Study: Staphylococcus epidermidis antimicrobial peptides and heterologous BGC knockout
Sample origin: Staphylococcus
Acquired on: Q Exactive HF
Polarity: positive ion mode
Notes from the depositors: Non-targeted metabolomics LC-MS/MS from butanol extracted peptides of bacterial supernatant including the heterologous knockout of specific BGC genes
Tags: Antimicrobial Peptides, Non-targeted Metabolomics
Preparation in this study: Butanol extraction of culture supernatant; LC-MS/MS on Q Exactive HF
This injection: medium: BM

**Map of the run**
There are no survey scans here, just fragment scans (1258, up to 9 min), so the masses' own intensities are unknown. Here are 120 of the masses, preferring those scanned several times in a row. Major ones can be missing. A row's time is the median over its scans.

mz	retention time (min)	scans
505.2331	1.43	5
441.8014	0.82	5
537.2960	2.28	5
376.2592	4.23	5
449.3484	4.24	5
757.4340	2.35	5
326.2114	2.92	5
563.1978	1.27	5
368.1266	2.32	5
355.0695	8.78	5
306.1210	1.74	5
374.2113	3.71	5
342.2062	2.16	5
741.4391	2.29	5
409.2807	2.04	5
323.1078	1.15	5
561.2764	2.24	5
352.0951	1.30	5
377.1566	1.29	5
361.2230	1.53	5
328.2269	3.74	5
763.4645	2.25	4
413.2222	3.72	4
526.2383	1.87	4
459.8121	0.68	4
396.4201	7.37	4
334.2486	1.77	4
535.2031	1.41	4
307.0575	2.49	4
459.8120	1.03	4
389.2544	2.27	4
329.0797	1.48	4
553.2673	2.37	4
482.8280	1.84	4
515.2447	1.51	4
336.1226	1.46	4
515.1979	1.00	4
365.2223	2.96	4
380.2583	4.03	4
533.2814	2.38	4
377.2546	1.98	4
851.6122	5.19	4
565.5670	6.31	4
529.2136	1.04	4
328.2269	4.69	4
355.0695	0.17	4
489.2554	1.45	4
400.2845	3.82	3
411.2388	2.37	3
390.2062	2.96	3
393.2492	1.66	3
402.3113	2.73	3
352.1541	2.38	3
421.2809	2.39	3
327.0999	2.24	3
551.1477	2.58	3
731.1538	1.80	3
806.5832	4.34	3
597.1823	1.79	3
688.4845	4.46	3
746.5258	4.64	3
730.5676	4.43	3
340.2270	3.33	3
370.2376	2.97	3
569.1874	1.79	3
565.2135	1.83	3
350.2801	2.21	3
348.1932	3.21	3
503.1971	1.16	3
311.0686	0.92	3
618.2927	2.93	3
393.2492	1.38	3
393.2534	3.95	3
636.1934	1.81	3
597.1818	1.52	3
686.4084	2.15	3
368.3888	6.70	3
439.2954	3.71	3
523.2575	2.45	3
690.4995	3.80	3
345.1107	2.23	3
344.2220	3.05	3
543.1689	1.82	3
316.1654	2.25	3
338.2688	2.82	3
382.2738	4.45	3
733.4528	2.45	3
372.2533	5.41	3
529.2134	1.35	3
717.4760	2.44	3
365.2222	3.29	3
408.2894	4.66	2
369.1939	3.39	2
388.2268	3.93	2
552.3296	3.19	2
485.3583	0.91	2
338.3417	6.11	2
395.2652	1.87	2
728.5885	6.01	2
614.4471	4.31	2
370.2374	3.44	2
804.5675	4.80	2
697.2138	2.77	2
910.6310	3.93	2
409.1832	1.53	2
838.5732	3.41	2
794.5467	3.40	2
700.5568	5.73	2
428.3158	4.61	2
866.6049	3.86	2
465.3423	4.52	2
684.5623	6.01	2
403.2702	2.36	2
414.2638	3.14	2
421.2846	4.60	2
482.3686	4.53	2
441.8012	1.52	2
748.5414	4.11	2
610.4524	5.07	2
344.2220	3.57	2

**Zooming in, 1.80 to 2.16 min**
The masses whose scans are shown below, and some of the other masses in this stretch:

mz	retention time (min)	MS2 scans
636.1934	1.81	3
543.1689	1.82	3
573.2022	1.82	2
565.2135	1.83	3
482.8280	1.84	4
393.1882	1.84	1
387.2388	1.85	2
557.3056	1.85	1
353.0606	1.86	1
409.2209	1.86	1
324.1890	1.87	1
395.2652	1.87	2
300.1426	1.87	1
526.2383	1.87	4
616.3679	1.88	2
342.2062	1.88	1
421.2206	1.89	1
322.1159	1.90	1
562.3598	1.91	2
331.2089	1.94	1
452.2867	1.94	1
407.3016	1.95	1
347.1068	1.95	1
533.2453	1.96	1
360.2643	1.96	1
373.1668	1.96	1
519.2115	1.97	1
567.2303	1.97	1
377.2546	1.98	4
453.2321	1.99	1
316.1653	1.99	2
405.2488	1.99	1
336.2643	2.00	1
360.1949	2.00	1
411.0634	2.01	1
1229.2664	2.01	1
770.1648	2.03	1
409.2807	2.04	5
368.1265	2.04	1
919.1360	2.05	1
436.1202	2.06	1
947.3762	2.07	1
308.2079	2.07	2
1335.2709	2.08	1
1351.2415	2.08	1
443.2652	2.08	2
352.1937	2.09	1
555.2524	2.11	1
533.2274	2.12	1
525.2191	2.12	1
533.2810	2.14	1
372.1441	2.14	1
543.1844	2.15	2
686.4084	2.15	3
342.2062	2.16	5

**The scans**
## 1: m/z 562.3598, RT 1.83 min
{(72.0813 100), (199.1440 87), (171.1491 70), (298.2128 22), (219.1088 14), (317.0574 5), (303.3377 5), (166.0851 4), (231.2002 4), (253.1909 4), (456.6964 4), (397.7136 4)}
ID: C29H48N5O6+; most likely C29H47N5O6 as [M+H]+. No structure assigned. Confidence 0.99. Class: Polypeptides.
Fragment ions:
  72.0813 C4H10N+
  171.1491 C9H19N2O+
  199.1440 C10H19N2O2+
  219.1088 C7H15N4O4+
  253.1909 C14H25N2O2+
  298.2128 C15H28N3O3+
Ranked candidates for C29H47N5O6 [M+H]+:
  CC(C)C(N)C(=O)NC(C(=O)NC(C(=O)NC(C(=O)NC(C=O)Cc1ccc(O)cc1)C(C)C)C(C)C)C(C)C, p=0.27
  CC(C)C(N)C(=O)NC(C(=O)NC(C(=O)NC(C(=O)NC(Cc1ccccc1)C(=O)O)C(C)C)C(C)C)C(C)C (in silico), p=0.11
  something else, p=0.62

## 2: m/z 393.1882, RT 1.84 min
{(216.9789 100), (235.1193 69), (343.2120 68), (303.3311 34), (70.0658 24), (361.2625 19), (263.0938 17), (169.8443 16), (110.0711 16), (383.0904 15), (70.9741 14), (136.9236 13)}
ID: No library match. No confident formula. Small ions: 110.0711 C5H8N3+, 70.0658 C4H8N+.

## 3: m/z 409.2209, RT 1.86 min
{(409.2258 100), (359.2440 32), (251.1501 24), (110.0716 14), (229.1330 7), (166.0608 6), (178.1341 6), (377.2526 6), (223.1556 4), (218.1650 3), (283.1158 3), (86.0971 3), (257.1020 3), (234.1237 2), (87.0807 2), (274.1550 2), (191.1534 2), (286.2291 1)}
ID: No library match. No confident formula. Small ions: 110.0716 C5H8N3+, 87.0807 C5H11O+, 86.0971 C5H12N+.

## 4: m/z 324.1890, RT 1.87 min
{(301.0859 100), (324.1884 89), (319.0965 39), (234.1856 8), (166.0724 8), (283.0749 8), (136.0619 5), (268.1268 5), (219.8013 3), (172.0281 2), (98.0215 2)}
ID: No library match. No confident formula. Small ions: 136.0619 C5H6N5+.

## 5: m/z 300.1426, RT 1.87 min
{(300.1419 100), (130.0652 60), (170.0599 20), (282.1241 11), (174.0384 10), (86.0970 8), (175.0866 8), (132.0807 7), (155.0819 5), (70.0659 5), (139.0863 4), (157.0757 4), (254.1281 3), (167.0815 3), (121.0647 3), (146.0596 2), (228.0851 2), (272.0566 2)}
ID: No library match. No confident formula. Small ions: 155.0819 C7H11N2O2+, 132.0807 C9H10N+, 130.0652 C9H8N+, 86.0970 C5H12N+.

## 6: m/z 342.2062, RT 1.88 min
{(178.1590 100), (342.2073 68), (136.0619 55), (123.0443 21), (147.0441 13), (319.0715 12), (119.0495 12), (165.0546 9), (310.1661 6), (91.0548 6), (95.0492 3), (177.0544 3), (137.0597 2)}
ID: The ion is C21H28NO3+. Confidence 0.98.
Fragment ions:
  91.0548 C7H7+
  119.0495 C8H7O+
  123.0443 C7H7O2+
  147.0441 C9H7O2+
  165.0546 C9H9O3+
  178.1590 C12H20N+
  342.2073 precursor

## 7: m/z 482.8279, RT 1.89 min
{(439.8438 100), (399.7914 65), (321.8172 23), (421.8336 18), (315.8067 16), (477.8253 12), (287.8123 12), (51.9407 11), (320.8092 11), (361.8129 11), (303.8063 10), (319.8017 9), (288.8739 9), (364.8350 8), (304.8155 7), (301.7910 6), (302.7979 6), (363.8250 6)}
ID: Likely inorganic or metal-containing ion. Confidence 0.80.

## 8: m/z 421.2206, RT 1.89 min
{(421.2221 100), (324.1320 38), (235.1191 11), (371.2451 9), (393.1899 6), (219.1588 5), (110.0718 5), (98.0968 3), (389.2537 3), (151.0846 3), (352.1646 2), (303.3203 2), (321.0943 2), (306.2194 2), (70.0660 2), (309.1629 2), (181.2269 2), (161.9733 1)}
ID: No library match. No confident formula. Neutral losses: C2H4 to 393.1899. Small ions: 110.0718 C5H8N3+, 98.0968 C6H12N+.

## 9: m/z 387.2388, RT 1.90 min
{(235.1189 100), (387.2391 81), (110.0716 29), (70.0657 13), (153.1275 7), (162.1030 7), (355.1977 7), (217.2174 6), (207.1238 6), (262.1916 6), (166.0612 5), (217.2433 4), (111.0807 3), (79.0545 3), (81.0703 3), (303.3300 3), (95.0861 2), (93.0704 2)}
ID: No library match. Ranked ion formulas (unconfirmed): C21H31N4O3+, score 0.50. The first would be C21H30N4O3 as [M+H]+. If C21H31N4O3+: assigned product ions: 262.1916 C15H24N3O+, 235.1189 C11H15N4O2+, 207.1238 C10H15N4O+, 166.0612 C7H8N3O2+, 162.1030 C9H12N3+, 153.1275 C10H17O+, 110.0716 C5H8N3+, 70.0657 C4H8N+.

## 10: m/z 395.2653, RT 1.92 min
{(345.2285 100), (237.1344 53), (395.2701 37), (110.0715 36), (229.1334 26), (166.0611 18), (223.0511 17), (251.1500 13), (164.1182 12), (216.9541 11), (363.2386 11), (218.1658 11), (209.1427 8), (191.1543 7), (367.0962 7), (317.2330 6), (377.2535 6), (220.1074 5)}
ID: C20H35N4O4+; most likely C20H34N4O4 as [M+H]+. No structure assigned. Confidence 0.94.
Fragment ions:
  110.0715 C5H8N3+
  164.1182 C9H14N3+
  166.0611 C7H8N3O2+
  191.1543 C12H19N2+
  218.1658 C13H20N3+
  237.1344 C11H17N4O2+
  251.1500 C12H19N4O2+
  345.2285 C19H29N4O2+
  395.2701 precursor

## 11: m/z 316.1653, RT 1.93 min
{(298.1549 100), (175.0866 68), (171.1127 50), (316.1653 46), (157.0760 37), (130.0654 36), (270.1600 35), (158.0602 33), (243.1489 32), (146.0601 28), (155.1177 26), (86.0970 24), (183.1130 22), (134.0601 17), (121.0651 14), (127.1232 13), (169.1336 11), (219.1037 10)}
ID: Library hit: OC12CC3C(=O)NC(CC(C)C)C(=O)N3C1Nc1ccccc12; C17H21N3O3; [M+H]+. Regioisomers cannot be ruled out by MS2. Compound class: Organoheterocyclic compounds / Indoles and derivatives.
Fragment ions:
  86.0970 C5H12N+
  127.1232 C7H15N2+
  130.0654 C9H8N+
  134.0601 C8H8NO+
  146.0601 C9H8NO+
  155.1177 C8H15N2O+
  157.0760 C10H9N2+
  158.0602 C10H8NO+
  171.1127 C8H15N2O2+
  175.0866 C10H11N2O+
  183.1130 C9H15N2O2+
  243.1489 C15H19N2O+ (loss of C2H3NO2)
  270.1600 C16H20N3O+ (loss of CH2O2)
  298.1549 C17H20N3O2+ (loss of H2O)
  316.1653 precursor

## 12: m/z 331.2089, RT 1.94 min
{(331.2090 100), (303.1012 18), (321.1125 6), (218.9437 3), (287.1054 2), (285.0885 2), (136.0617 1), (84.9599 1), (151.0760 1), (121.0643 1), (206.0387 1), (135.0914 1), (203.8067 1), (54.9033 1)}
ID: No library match. No confident formula.

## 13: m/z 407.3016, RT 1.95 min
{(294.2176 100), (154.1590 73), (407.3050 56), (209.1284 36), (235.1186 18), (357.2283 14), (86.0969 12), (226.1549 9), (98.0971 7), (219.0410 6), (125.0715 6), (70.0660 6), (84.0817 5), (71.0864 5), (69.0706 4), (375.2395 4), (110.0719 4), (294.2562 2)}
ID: Tentative composition C22H39N4O3+. Confidence 0.54.
Fragment ions:
  69.0706 C5H9+
  70.0660 C4H8N+
  71.0864 C5H11+
  84.0817 C5H10N+
  86.0969 C5H12N+
  98.0971 C6H12N+
  125.0715 C6H9N2O+
  154.1590 C10H20N+
  209.1284 C11H17N2O2+
  226.1549 C11H20N3O2+
  235.1186 C11H15N4O2+
  294.2176 C16H28N3O2+
  407.3050 precursor

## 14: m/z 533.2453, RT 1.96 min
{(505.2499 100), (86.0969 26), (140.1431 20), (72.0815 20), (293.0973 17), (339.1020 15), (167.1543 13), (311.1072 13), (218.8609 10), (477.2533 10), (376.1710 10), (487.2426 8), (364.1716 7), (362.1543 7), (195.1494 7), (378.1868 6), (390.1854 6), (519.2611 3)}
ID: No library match. No confident formula. Small ions: 167.1543 C10H19N2+, 86.0969 C5H12N+.

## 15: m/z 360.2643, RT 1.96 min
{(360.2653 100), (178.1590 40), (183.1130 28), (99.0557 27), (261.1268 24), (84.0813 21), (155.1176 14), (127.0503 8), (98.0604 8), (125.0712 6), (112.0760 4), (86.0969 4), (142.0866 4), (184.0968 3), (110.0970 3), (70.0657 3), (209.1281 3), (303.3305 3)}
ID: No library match. Ranked ion formulas (unconfirmed): C21H34N3O2+, score 0.30. Small ions: 142.0866 C7H12NO2+, 127.0503 C5H7N2O2+, 125.0712 C6H9N2O+, 112.0760 C6H10NO+, 110.0970 C7H12N+, 99.0557 C4H7N2O+, 98.0604 C5H8NO+, 86.0969 C5H12N+, 84.0813 C5H10N+, 70.0657 C4H8N+.

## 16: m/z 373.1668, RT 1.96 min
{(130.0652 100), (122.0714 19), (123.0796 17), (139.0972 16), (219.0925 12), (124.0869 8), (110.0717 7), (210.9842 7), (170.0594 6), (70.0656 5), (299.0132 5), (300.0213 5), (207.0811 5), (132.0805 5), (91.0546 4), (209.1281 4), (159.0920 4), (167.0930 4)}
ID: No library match. No confident formula. Small ions: 130.0652 C9H8N+, 124.0869 C6H10N3+, 122.0714 C6H8N3+, 110.0717 C5H8N3+, 70.0656 C4H8N+.

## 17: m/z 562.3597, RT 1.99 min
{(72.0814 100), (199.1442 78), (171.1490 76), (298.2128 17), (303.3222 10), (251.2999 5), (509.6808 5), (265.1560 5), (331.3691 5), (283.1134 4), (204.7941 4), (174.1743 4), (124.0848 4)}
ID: C29H48N5O6+; most likely C29H47N5O6 as [M+H]+. No structure assigned. Confidence 0.98.
Fragment ions:
  72.0814 C4H10N+
  171.1490 C9H19N2O+
  199.1442 C10H19N2O2+
  265.1560 C14H21N2O3+
  283.1134 C21H15O+
  298.2128 C15H28N3O3+
Ranked candidates for C29H47N5O6 [M+H]+:
  CC(C)C(N)C(=O)NC(C(=O)NC(C(=O)NC(C(=O)NC(C=O)Cc1ccc(O)cc1)C(C)C)C(C)C)C(C)C, p=0.27
  CC(C)C(N)C(=O)NC(C(=O)NC(C(=O)NC(C(=O)NC(Cc1ccccc1)C(=O)O)C(C)C)C(C)C)C(C)C (in silico), p=0.11
  something else, p=0.62

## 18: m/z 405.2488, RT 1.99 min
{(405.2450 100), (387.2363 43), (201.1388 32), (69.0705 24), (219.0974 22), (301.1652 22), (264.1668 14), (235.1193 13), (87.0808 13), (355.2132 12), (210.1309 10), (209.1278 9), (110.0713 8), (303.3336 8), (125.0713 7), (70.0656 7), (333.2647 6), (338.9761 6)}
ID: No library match. No confident formula. Small ions: 125.0713 C6H9N2O+, 110.0713 C5H8N3+, 87.0808 C5H11O+, 70.0656 C4H8N+, 69.0705 C5H9+.

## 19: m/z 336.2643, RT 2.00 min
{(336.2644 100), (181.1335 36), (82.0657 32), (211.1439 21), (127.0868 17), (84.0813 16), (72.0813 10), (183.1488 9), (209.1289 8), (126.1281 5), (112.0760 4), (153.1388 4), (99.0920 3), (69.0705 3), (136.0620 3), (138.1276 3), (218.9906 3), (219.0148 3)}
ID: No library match. No confident formula. Small ions: 153.1388 C9H17N2+, 136.0620 C5H6N5+, 127.0868 C6H11N2O+, 126.1281 C8H16N+, 112.0760 C6H10NO+, 99.0920 C5H11N2+, 84.0813 C5H10N+, 82.0657 C5H8N+, 72.0813 C4H10N+, 69.0705 C5H9+.

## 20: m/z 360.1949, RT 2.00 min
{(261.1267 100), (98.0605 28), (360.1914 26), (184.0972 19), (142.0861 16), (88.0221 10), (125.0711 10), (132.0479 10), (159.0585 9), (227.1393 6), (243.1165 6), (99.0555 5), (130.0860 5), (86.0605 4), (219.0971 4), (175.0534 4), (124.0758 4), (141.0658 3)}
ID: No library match. Ranked ion formulas (unconfirmed): C16H30N3O4S+, score 0.43. Small ions: 125.0711 C6H9N2O+, 98.0605 C5H8NO+.

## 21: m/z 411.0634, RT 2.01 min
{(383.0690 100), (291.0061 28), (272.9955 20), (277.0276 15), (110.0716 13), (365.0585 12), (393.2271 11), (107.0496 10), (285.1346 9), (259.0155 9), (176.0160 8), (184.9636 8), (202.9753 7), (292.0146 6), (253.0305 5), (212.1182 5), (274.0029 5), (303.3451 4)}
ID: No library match. No confident formula. Neutral losses: CO to 383.0690, CH2O2 to 365.0585. Small ions: 110.0716 C5H8N3+, 107.0496 C7H7O+.

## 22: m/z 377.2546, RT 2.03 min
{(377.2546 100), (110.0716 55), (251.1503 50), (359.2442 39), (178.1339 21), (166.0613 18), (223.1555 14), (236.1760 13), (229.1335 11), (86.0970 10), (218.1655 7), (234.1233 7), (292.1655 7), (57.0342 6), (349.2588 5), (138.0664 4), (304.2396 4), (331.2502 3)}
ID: The ion is C20H33N4O3+. Confidence 0.99.
Fragment ions:
  57.0342 C3H5O+
  86.0970 C5H12N+
  110.0716 C5H8N3+
  138.0664 C6H8N3O+
  166.0613 C7H8N3O2+
  178.1339 C10H16N3+
  218.1655 C13H20N3+
  223.1555 C11H19N4O+
  229.1335 C14H17N2O+
  236.1760 C13H22N3O+
  251.1503 C12H19N4O2+
  292.1655 C15H22N3O3+ (loss of C5H11N)
  304.2396 C18H30N3O+ (loss of C2H3NO2)
  331.2502 C19H31N4O+ (loss of CH2O2)
  359.2442 C20H31N4O2+ (loss of H2O)
  377.2546 precursor

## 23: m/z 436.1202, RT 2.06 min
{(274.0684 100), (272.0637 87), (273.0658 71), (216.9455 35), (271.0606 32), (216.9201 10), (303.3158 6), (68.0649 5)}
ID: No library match. No confident formula. Neutral losses: C6H10O5 to 274.0684.

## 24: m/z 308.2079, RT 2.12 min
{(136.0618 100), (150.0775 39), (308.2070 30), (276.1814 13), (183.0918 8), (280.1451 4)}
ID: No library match. Ranked ion formulas (unconfirmed): C15H26N5O2+, score 0.56. The first would be C15H25N5O2 as [M+H]+. If C15H26N5O2+: fragment formulas: 183.0918 C12H11N2+, 150.0775 C6H8N5+, 136.0618 C5H6N5+. Neutral losses: CH4O to 276.1814.

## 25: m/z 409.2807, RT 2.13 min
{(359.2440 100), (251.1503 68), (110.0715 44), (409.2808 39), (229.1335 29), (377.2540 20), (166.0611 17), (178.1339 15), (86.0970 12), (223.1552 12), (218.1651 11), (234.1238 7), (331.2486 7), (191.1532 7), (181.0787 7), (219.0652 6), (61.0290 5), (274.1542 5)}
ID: Tentative composition C21H37N4O4+. Confidence 0.62.
Fragment ions:
  61.0290 C2H5O2+
  86.0970 C5H12N+
  110.0715 C5H8N3+
  166.0611 C7H8N3O2+
  178.1339 C10H16N3+
  218.1651 C13H20N3+
  219.0652 C12H11O4+
  223.1552 C11H19N4O+
  234.1238 C12H16N3O2+
  251.1503 C12H19N4O2+
  359.2440 C20H31N4O2+
  409.2808 precursor

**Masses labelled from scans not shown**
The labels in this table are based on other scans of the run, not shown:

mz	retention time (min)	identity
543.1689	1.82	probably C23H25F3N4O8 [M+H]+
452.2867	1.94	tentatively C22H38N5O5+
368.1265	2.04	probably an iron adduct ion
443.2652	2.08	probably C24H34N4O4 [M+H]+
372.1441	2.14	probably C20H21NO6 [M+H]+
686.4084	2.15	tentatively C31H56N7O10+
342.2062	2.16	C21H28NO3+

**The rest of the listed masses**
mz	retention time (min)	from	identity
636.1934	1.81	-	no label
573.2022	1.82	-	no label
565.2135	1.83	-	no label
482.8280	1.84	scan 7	probably an inorganic or metal-containing ion
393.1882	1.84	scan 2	no label
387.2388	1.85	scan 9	no label
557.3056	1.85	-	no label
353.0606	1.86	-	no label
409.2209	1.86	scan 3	no label
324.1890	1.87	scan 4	no label
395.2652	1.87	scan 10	probably C20H34N4O4 [M+H]+
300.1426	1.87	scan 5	no label
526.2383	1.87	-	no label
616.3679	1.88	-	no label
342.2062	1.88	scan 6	C21H28NO3+
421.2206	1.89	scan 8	no label
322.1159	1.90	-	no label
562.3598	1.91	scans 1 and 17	probably C29H47N5O6 [M+H]+
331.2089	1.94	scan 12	no label
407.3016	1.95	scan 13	tentatively C22H39N4O3+
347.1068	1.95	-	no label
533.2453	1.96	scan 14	no label
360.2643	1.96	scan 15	no label
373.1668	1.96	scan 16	no label
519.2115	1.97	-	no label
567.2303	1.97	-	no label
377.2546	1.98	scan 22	C20H33N4O3+
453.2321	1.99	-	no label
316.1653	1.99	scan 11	putatively CC(C)CC1NC(=O)C2CC3(O)c4ccccc4NC3N2C1=O or an isomer, C17H21N3O3 [M+H]+
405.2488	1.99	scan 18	no label
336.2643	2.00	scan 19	no label
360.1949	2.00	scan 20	no label
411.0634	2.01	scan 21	no label
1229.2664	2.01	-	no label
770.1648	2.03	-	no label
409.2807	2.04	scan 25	tentatively C21H37N4O4+
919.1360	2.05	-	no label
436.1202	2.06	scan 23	no label
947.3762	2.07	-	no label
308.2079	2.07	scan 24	no label
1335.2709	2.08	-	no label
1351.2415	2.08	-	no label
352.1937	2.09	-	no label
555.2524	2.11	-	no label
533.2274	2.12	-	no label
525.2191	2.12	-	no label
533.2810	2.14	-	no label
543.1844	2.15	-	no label